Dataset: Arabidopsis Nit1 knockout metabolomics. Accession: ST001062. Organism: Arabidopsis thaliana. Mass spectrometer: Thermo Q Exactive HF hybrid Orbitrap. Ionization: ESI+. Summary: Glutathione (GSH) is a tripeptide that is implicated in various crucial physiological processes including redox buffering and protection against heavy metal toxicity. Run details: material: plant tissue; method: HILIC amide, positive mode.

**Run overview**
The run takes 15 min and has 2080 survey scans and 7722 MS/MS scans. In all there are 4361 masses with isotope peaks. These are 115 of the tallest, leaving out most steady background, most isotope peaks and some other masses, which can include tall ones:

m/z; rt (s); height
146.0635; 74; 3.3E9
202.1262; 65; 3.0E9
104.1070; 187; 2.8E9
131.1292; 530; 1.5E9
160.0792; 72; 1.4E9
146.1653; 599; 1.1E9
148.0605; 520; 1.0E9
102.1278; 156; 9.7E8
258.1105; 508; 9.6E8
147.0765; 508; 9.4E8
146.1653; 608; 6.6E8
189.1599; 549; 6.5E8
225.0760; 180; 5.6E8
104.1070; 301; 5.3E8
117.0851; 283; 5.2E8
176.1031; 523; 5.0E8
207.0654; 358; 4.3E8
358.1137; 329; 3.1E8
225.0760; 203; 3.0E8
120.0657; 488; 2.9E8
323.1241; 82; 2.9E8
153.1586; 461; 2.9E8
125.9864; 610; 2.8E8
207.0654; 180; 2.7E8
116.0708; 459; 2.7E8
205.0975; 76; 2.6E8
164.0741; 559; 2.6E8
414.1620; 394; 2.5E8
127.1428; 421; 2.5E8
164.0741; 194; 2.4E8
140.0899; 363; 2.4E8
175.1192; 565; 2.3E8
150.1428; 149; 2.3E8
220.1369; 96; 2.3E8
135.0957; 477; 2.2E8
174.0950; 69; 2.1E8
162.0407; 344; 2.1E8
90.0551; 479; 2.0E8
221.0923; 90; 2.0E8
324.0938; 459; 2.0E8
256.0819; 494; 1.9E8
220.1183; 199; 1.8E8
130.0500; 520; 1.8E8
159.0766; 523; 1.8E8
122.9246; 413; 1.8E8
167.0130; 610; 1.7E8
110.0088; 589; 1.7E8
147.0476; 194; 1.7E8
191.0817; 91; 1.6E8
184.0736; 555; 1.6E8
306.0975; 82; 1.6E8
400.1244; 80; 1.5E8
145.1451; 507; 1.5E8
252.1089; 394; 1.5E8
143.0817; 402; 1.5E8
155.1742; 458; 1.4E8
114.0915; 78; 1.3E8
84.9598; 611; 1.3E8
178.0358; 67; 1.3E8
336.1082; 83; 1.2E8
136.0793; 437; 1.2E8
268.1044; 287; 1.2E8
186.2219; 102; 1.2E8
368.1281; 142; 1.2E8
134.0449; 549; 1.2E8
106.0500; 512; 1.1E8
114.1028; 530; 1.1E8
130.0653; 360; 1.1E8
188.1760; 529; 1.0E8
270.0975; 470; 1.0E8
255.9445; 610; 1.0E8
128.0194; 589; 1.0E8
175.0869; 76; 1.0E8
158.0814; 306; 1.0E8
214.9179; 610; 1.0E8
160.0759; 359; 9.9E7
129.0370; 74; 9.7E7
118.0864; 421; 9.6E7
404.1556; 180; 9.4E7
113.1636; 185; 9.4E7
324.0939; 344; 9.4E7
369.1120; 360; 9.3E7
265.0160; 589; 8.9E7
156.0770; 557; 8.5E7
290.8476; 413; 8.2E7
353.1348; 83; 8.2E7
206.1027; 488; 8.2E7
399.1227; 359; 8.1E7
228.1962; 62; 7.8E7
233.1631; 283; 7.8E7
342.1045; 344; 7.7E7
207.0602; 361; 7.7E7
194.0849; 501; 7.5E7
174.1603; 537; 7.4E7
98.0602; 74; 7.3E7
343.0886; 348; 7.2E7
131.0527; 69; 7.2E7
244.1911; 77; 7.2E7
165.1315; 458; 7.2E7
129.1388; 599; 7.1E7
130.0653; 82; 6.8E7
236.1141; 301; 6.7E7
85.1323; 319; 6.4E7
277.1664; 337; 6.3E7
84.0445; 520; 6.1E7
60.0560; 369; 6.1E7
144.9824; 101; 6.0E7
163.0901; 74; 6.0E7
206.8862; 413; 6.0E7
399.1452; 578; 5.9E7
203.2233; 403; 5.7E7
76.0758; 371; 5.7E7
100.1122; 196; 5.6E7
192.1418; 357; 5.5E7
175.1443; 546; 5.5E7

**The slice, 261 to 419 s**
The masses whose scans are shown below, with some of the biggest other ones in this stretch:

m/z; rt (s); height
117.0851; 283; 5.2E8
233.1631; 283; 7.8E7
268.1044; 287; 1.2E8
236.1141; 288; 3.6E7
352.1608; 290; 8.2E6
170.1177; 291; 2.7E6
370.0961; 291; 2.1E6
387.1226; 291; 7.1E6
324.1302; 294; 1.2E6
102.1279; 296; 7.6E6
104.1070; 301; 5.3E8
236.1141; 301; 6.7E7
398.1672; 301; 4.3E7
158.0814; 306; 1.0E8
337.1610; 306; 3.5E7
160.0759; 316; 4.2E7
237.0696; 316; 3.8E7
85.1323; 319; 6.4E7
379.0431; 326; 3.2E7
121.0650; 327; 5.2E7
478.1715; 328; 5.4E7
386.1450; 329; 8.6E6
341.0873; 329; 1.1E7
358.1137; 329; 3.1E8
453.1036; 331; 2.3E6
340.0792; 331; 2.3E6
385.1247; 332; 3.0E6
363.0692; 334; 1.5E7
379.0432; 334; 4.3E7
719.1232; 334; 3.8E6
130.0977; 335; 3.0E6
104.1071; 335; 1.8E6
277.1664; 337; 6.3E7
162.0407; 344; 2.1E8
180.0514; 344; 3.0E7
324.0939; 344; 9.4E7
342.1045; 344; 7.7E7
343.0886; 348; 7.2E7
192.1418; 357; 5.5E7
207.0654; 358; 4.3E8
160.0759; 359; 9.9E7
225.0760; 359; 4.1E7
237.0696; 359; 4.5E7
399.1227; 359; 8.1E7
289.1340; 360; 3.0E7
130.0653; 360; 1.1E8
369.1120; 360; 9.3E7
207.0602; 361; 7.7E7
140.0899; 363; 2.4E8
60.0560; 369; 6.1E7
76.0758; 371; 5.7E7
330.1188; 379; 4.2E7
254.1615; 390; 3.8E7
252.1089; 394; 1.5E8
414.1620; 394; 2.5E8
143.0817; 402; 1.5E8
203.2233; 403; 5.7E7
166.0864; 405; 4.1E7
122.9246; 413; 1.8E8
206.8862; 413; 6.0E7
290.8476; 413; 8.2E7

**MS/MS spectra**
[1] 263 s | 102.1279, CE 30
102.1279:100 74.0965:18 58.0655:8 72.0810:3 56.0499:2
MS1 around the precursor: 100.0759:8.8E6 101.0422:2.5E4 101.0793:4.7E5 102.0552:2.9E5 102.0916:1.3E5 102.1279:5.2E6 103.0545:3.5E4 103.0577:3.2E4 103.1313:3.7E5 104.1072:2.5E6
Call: Likely formula C6H15N ([M+H]+, ion C6H16N+). Estimated probability 0.92. Class: Organonitrogen compounds.
Fragment ions:
- 102.1279 C6H16N+ precursor
- 74.0965 C4H12N+ (loss of C2H4)
- 72.0810 C4H10N+ (loss of C2H6)
- 58.0655 C3H8N+ (loss of C3H8)
Structure candidates for C6H15N [M+H]+, most likely first:
- Triethylamine, CCN(CC)CC, p=0.45
- other, p=0.55

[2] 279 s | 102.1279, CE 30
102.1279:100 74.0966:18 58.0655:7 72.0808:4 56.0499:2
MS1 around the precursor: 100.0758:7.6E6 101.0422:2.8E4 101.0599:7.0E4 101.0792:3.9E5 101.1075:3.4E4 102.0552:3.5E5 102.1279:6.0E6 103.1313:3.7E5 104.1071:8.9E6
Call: Likely formula C6H15N ([M+H]+, ion C6H16N+). Estimated probability 0.92. Class: Organonitrogen compounds.
Fragment ions:
- 102.1279 C6H16N+ precursor
- 74.0966 C4H12N+ (loss of C2H4)
- 72.0808 C4H10N+ (loss of C2H6)
- 58.0655 C3H8N+ (loss of C3H8)
Structure candidates for C6H15N [M+H]+, most likely first:
- Triethylamine, CCN(CC)CC, p=0.45
- other, p=0.55

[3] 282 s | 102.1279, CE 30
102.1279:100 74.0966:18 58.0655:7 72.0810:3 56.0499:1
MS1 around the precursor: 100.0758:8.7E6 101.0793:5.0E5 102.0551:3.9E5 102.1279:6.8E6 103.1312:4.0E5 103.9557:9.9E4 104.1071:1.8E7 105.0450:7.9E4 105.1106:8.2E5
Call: Likely formula C6H15N ([M+H]+, ion C6H16N+). Estimated probability 0.92. Class: Organonitrogen compounds.
Fragment ions:
- 102.1279 C6H16N+ precursor
- 74.0966 C4H12N+ (loss of C2H4)
- 72.0810 C4H10N+ (loss of C2H6)
- 58.0655 C3H8N+ (loss of C3H8)
Structure candidates for C6H15N [M+H]+, most likely first:
- Triethylamine, CCN(CC)CC, p=0.45
- other, p=0.55

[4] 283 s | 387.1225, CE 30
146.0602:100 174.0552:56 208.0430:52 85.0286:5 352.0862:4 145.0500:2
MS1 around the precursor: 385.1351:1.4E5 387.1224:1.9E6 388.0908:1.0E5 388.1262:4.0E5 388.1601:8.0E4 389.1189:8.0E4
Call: Likely formula C16H19NO7S ([M+NH4]+, ion C16H23N2O7S+). Estimated probability 0.99.
Fragment ions:
- 208.0430 C10H10NO2S+
- 174.0552 C10H8NO2+
- 146.0602 C9H8NO+
- 85.0286 C4H5O2+

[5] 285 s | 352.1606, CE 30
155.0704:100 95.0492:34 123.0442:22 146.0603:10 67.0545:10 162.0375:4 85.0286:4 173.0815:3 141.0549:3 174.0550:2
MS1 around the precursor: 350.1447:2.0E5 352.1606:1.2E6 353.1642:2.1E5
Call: Composition C14H26NO9+; not identified further. Estimated probability 1.00.
Fragment ions:
- 155.0704 C8H11O3+
- 123.0442 C7H7O2+
- 95.0492 C6H7O+
- 67.0545 C5H7+

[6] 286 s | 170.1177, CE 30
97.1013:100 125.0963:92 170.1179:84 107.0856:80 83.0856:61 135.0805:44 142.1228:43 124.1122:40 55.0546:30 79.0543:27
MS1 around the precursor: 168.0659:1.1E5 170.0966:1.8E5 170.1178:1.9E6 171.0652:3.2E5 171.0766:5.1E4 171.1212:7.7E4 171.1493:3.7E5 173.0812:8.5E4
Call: Composition C9H16NO2+; not identified further. Estimated probability 1.00.
Fragment ions:
- 170.1179 C9H16NO2+ precursor
- 142.1228 C8H16NO+ (loss of CO)
- 135.0805 C9H11O+ (loss of H2O + NH3)
- 125.0963 C8H13O+ (loss of CH3NO)
- 124.1122 C8H14N+ (loss of CH2O2)
- 107.0856 C8H11+ (loss of CH5NO2)
- 97.1013 C7H13+ (loss of C2H3NO2)
- 83.0856 C6H11+ (loss of C3H5NO2)
- 79.0543 C6H7+ (loss of C3H9NO2)
- 55.0546 C4H7+

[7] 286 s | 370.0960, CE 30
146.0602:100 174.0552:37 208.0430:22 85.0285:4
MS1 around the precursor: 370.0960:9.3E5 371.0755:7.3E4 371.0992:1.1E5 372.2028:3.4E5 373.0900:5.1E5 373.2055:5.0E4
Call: Likely formula C16H19NO7S ([M+H]+, ion C16H20NO7S+). Estimated probability 0.92.
Fragment ions:
- 208.0430 C10H10NO2S+
- 174.0552 C10H8NO2+
- 146.0602 C9H8NO+
- 85.0285 C4H5O2+

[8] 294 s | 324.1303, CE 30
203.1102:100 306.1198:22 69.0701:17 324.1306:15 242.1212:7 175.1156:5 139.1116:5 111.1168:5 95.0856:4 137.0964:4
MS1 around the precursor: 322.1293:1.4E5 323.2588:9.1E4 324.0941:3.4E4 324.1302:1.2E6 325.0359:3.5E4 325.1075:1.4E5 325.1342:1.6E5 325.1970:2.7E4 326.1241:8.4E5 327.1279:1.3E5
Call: Ion formula probably C13H26NO4S2+. Estimated probability 0.76.
Fragment ions:
- 324.1306 C13H26NO4S2+ precursor
- 306.1198 C13H24NO3S2+ (loss of H2O)
- 242.1212 C12H20NO2S+
- 203.1102 C10H19O2S+
- 175.1156 C9H19OS+
- 139.1116 C9H15O+
- 111.1168 C8H15+
- 69.0701 C5H9+

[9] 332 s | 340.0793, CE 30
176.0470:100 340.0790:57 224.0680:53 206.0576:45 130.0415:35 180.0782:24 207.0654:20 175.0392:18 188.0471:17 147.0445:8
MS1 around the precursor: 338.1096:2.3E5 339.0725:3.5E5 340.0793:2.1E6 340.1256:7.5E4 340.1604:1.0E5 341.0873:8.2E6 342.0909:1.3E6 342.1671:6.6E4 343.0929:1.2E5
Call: Tentative formulas, best first: C16H13F3NO4+, score 0.48; C16H15NNaO6+, score 0.09; C11H19NO9P+, score 0.08.

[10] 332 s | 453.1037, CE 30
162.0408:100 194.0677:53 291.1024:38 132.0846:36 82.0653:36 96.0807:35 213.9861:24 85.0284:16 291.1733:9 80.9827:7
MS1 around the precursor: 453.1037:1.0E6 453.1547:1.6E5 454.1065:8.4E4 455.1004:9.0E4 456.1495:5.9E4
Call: Fragments with one fitting formula: 162.0408 C6H4N5O+, 96.0807 C6H10N+, 85.0284 C4H5O2+, 82.0653 C5H8N+. Tentative formulas, best first: C13H21N6O10S+, score 0.13.

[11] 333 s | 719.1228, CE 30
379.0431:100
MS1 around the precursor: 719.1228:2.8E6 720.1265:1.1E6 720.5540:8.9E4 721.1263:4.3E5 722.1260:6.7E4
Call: Likely formula C30H32O18 ([M+K]+, ion C30H32KO18+). This ion alone may not settle the call. Estimated probability 0.81.
Fragment ions:
- 379.0431 C15H16KO9+

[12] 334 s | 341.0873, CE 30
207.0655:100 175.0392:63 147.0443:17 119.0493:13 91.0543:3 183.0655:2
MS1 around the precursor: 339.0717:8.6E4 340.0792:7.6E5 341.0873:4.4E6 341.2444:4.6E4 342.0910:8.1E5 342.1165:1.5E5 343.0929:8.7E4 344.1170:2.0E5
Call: Putatively Sinapoyl malate (C15H16O9, [M+H]+): c1(OC)cc(C=CC(=O)OC(CC(=O)O)C(=O)O)cc(OC)c1O Regioisomers cannot be ruled out by MS2. Belongs to Phenylpropanoids and polyketides / Cinnamic acids and derivatives.
Fragment ions:
- 207.0655 C11H11O4+ (piece *C(=O)C=Cc1cc(OC)c(O)c(OC)c1)
- 175.0392 C10H7O3+
- 147.0443 C9H7O2+ coumaroyl acylium
- 119.0493 C8H7O+
- 91.0543 C7H7+ benzyl/tropylium

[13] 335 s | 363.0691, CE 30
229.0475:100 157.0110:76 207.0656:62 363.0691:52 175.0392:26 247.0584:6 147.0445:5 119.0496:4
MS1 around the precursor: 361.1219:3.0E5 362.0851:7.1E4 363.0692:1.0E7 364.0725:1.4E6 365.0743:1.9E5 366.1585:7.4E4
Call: Likely Sinapoyl malate, COc1cc(C=CC(=O)OC(CC(=O)O)C(=O)O)cc(OC)c1O (C15H16O9, [M+Na]+). Estimated probability 0.83. Class: Cinnamic acids and derivatives.
Fragment ions:
- 363.0691 C15H16NaO9+ precursor
- 247.0584 C11H12NaO5+
- 229.0475 C11H10NaO4+
- 207.0656 C11H11O4+ (piece *C(=O)C=Cc1cc(OC)c(O)c(OC)c1)
- 175.0392 C10H7O3+
- 157.0110 C4H6NaO5+
- 147.0445 C9H7O2+ coumaroyl acylium
Structure candidates for C15H16O9 [M+Na]+, most likely first:
- Sinapoyl malate, COc1cc(C=CC(=O)OC(CC(=O)O)C(=O)O)cc(OC)c1O, p=0.83
- other, p=0.17

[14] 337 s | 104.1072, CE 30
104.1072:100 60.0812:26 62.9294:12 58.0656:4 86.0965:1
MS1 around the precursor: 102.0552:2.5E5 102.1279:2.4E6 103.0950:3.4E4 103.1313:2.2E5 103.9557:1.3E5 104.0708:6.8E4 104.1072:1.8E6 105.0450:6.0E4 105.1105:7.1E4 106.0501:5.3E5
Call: Likely Choline, C[N+](C)(C)CCO or a close isomer (C5H14NO, [M]+). Estimated probability 0.83. Class: Organonitrogen compounds.
Fragment ions:
- 104.1072 C5H14NO+ precursor
- 60.0812 C3H10N+ (loss of C2H4O)
- 58.0656 C3H8N+ (loss of C2H6O)
Structure candidates for C5H14NO [M]+, most likely first:
- Choline, C[N+](C)(C)CCO, p=0.46
- other, p=0.54

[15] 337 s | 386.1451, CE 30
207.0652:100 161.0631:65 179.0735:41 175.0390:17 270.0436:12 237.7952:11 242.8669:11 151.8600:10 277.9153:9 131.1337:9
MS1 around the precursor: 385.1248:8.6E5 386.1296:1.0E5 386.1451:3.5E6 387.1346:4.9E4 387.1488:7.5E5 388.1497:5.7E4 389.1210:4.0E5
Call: Composition C17H24NO9+; not identified further. A better scan would help confirm this. Estimated probability 0.91.
Fragment ions:
- 207.0652 C11H11O4+
- 179.0735 C13H9N+•
- 175.0390 C10H7O3+

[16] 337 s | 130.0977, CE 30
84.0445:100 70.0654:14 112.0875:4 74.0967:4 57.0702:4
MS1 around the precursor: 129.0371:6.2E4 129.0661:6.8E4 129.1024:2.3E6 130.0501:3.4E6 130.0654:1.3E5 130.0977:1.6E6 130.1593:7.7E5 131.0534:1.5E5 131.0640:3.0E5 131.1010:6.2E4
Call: Likely formula C5H11N3O ([M+H]+, ion C5H12N3O+). Estimated probability 0.75. The spectrum may be mixed.
Fragment ions:
- 84.0445 C4H6NO+ (loss of CH6N2)
- 70.0654 C4H8N+ (loss of CH4N2O)

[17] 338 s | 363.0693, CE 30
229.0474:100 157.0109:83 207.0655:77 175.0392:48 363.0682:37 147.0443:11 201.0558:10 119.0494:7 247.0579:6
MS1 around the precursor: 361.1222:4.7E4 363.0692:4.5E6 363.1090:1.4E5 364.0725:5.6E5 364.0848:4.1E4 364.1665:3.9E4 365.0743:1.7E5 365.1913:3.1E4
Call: Likely Sinapoyl malate, COc1cc(C=CC(=O)OC(CC(=O)O)C(=O)O)cc(OC)c1O (C15H16O9, [M+Na]+). Estimated probability 0.83. Class: Cinnamic acids and derivatives.
Fragment ions:
- 363.0682 C15H16NaO9+ precursor
- 247.0579 C11H12NaO5+
- 229.0474 C11H10NaO4+
- 207.0655 C11H11O4+ (piece *C(=O)C=Cc1cc(OC)c(O)c(OC)c1)
- 201.0558 C12H9O3+
- 175.0392 C10H7O3+
- 157.0109 C4H6NaO5+
- 147.0443 C9H7O2+ coumaroyl acylium
- 119.0494 C8H7O+
Structure candidates for C15H16O9 [M+Na]+, most likely first:
- Sinapoyl malate, COc1cc(C=CC(=O)OC(CC(=O)O)C(=O)O)cc(OC)c1O, p=0.83
- other, p=0.17

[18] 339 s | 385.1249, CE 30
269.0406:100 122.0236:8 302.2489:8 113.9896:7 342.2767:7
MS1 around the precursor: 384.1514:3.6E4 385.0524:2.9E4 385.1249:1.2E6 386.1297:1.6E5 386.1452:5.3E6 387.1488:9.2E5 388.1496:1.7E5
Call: Tentative formulas, best first: C16H21N2O9+, score 0.71. The first would be C16H20N2O9 as [M+H]+. Under C16H21N2O9+: peaks explained: 269.0406 C10H9N2O7+, 122.0236 C6H4NO2+.

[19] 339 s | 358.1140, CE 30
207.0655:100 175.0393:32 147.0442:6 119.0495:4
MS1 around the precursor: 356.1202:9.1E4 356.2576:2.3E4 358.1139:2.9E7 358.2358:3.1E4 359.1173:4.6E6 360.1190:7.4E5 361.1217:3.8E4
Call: Appears at about the same time as scan 12, and together they fit one molecule, C15H16O9, as [M+H]+ there and [M+NH4]+ here. [M+NH4]+ of C15H16O9; best candidate, uncertain: Sinapoyl malate, COc1cc(C=CC(=O)OC(CC(=O)O)C(=O)O)cc(OC)c1O. Estimated probability 0.55. Class: Cinnamic acids and derivatives.
Fragment ions:
- 207.0655 C11H11O4+
- 175.0393 C10H7O3+
- 147.0442 C9H7O2+
Structure candidates for C15H16O9 [M+NH4]+, most likely first:
- Sinapoyl malate, COc1cc(C=CC(=O)OC(CC(=O)O)C(=O)O)cc(OC)c1O, p=0.55
- other, p=0.45

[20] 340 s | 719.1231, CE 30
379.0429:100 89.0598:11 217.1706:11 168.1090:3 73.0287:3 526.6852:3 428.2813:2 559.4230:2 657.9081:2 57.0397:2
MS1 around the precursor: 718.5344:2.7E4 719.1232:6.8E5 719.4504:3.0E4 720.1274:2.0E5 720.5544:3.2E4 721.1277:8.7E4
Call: Elutes with scan 13, and the two masses fit one molecule, C15H16O9, as [M+Na]+ there and [2M+K]+ here. The ion is then C30H32KO18+.
Fragment ions:
- 379.0429 C15H16KO9+
- 89.0598 C4H9O2+

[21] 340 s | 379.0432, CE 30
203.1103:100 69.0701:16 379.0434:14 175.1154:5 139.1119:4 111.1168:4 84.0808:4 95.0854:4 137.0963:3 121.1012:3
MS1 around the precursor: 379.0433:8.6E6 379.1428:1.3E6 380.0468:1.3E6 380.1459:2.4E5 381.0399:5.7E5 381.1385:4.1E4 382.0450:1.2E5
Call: Comes out with scan 13, and the two masses fit one molecule, C15H16O9, as [M+Na]+ there and [M+K]+ here. That would make the ion C15H16KO9+.

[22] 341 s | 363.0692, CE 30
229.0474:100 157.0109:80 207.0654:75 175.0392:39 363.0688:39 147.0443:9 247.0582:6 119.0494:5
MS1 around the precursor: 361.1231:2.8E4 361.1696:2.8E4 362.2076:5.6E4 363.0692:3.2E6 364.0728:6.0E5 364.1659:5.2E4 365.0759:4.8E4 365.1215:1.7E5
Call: Likely Sinapoyl malate, COc1cc(C=CC(=O)OC(CC(=O)O)C(=O)O)cc(OC)c1O (C15H16O9, [M+Na]+). Estimated probability 0.83. Class: Cinnamic acids and derivatives.
Fragment ions:
- 363.0688 C15H16NaO9+ precursor
- 247.0582 C11H12NaO5+
- 229.0474 C11H10NaO4+
- 207.0654 C11H11O4+ (piece *C(=O)C=Cc1cc(OC)c(O)c(OC)c1)
- 175.0392 C10H7O3+
- 157.0109 C4H6NaO5+
- 147.0443 C9H7O2+ coumaroyl acylium
- 119.0494 C8H7O+
Structure candidates for C15H16O9 [M+Na]+, most likely first:
- Sinapoyl malate, COc1cc(C=CC(=O)OC(CC(=O)O)C(=O)O)cc(OC)c1O, p=0.83
- other, p=0.17

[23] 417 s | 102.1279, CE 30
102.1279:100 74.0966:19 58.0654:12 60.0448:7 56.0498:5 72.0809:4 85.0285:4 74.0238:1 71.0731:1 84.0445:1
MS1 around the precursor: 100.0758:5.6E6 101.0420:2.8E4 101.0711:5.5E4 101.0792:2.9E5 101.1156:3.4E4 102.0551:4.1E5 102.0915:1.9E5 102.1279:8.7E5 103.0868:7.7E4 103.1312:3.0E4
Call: Likely formula C6H15N ([M+H]+, ion C6H16N+). Estimated probability 0.88. Class: Organonitrogen compounds.
Fragment ions:
- 102.1279 C6H16N+ precursor
- 74.0966 C4H12N+ (loss of C2H4)
- 72.0809 C4H10N+ (loss of C2H6)
- 58.0654 C3H8N+ (loss of C3H8)
Structure candidates for C6H15N [M+H]+, most likely first:
- Triethylamine, CCN(CC)CC, p=0.41
- other, p=0.59

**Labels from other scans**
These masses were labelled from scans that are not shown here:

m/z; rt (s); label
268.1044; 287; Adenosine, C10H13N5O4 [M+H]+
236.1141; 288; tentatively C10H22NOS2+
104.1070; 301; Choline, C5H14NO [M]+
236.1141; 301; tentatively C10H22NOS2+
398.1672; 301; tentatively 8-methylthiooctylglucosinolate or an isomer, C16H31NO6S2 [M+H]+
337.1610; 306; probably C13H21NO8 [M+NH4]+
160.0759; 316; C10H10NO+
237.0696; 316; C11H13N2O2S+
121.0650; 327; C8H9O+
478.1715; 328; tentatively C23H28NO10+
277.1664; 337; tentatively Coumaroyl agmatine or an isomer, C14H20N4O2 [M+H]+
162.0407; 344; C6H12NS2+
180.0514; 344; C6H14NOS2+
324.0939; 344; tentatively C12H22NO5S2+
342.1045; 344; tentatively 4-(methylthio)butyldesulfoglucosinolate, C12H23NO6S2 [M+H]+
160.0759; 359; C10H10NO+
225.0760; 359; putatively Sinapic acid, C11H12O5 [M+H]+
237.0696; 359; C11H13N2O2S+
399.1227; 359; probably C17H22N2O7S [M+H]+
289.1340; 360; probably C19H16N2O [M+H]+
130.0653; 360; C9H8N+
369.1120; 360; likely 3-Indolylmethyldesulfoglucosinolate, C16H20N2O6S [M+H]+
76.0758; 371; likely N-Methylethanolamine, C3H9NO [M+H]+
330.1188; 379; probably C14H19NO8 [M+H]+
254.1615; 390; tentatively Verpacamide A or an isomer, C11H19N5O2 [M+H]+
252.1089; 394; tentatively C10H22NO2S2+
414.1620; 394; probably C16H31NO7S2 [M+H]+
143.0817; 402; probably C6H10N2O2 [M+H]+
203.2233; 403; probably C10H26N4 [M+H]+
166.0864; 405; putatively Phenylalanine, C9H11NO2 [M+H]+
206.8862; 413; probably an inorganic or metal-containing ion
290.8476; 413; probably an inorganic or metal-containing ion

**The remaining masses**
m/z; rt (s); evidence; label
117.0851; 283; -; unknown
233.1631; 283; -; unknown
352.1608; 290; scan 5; C14H26NO9+
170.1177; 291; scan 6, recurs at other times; C9H16NO2+ (perhaps background, or a peak's tail)
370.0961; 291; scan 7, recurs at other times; probably C16H19NO7S [M+H]+ (perhaps background, or a peak's tail)
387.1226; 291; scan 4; probably C16H19NO7S [M+NH4]+
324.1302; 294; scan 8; tentatively C13H26NO4S2+
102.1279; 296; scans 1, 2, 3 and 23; probably C6H15N [M+H]+
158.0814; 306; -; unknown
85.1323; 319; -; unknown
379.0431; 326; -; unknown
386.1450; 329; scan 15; probably C17H24NO9+
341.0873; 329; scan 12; putatively Sinapoyl malate, C15H16O9 [M+H]+
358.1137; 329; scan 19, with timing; probably [M+NH4]+ of the molecule that gives 341.0873 (putatively Sinapoyl malate)
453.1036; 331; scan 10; unknown
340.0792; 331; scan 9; unknown
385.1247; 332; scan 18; unknown
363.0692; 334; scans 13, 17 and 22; likely Sinapoyl malate, C15H16O9 [M+Na]+
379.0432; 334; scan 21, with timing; probably [M+K]+ of the molecule that gives 363.0692 (likely Sinapoyl malate)
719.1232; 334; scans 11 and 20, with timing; probably [2M+K]+ of the molecule that gives 363.0692 (likely Sinapoyl malate)
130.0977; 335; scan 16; probably C5H11N3O [M+H]+ (the spectrum may be mixed)
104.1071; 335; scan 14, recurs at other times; likely Choline or an isomer, C5H14NO [M]+ (perhaps background, or a peak's tail)
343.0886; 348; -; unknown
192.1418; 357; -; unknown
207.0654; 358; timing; probably [M+H-H2O]+ of the molecule that gives 225.0760 (putatively Sinapic acid)
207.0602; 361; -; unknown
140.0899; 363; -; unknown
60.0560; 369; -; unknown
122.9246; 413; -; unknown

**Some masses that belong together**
- At 329 s, 2 masses probably come from one molecule, putatively Sinapoyl malate (C15H16O9): 341.0873 [M+H]+ and 358.1137 [M+NH4]+.
- At 334 s, 3 masses probably come from one molecule, likely Sinapoyl malate (C15H16O9): 363.0692 [M+Na]+, 379.0432 [M+K]+ and 719.1232 [2M+K]+.
- At 359 s, 2 masses probably come from one molecule, putatively Sinapic acid (C11H12O5): 225.0760 [M+H]+ and 207.0654 [M+H-H2O]+.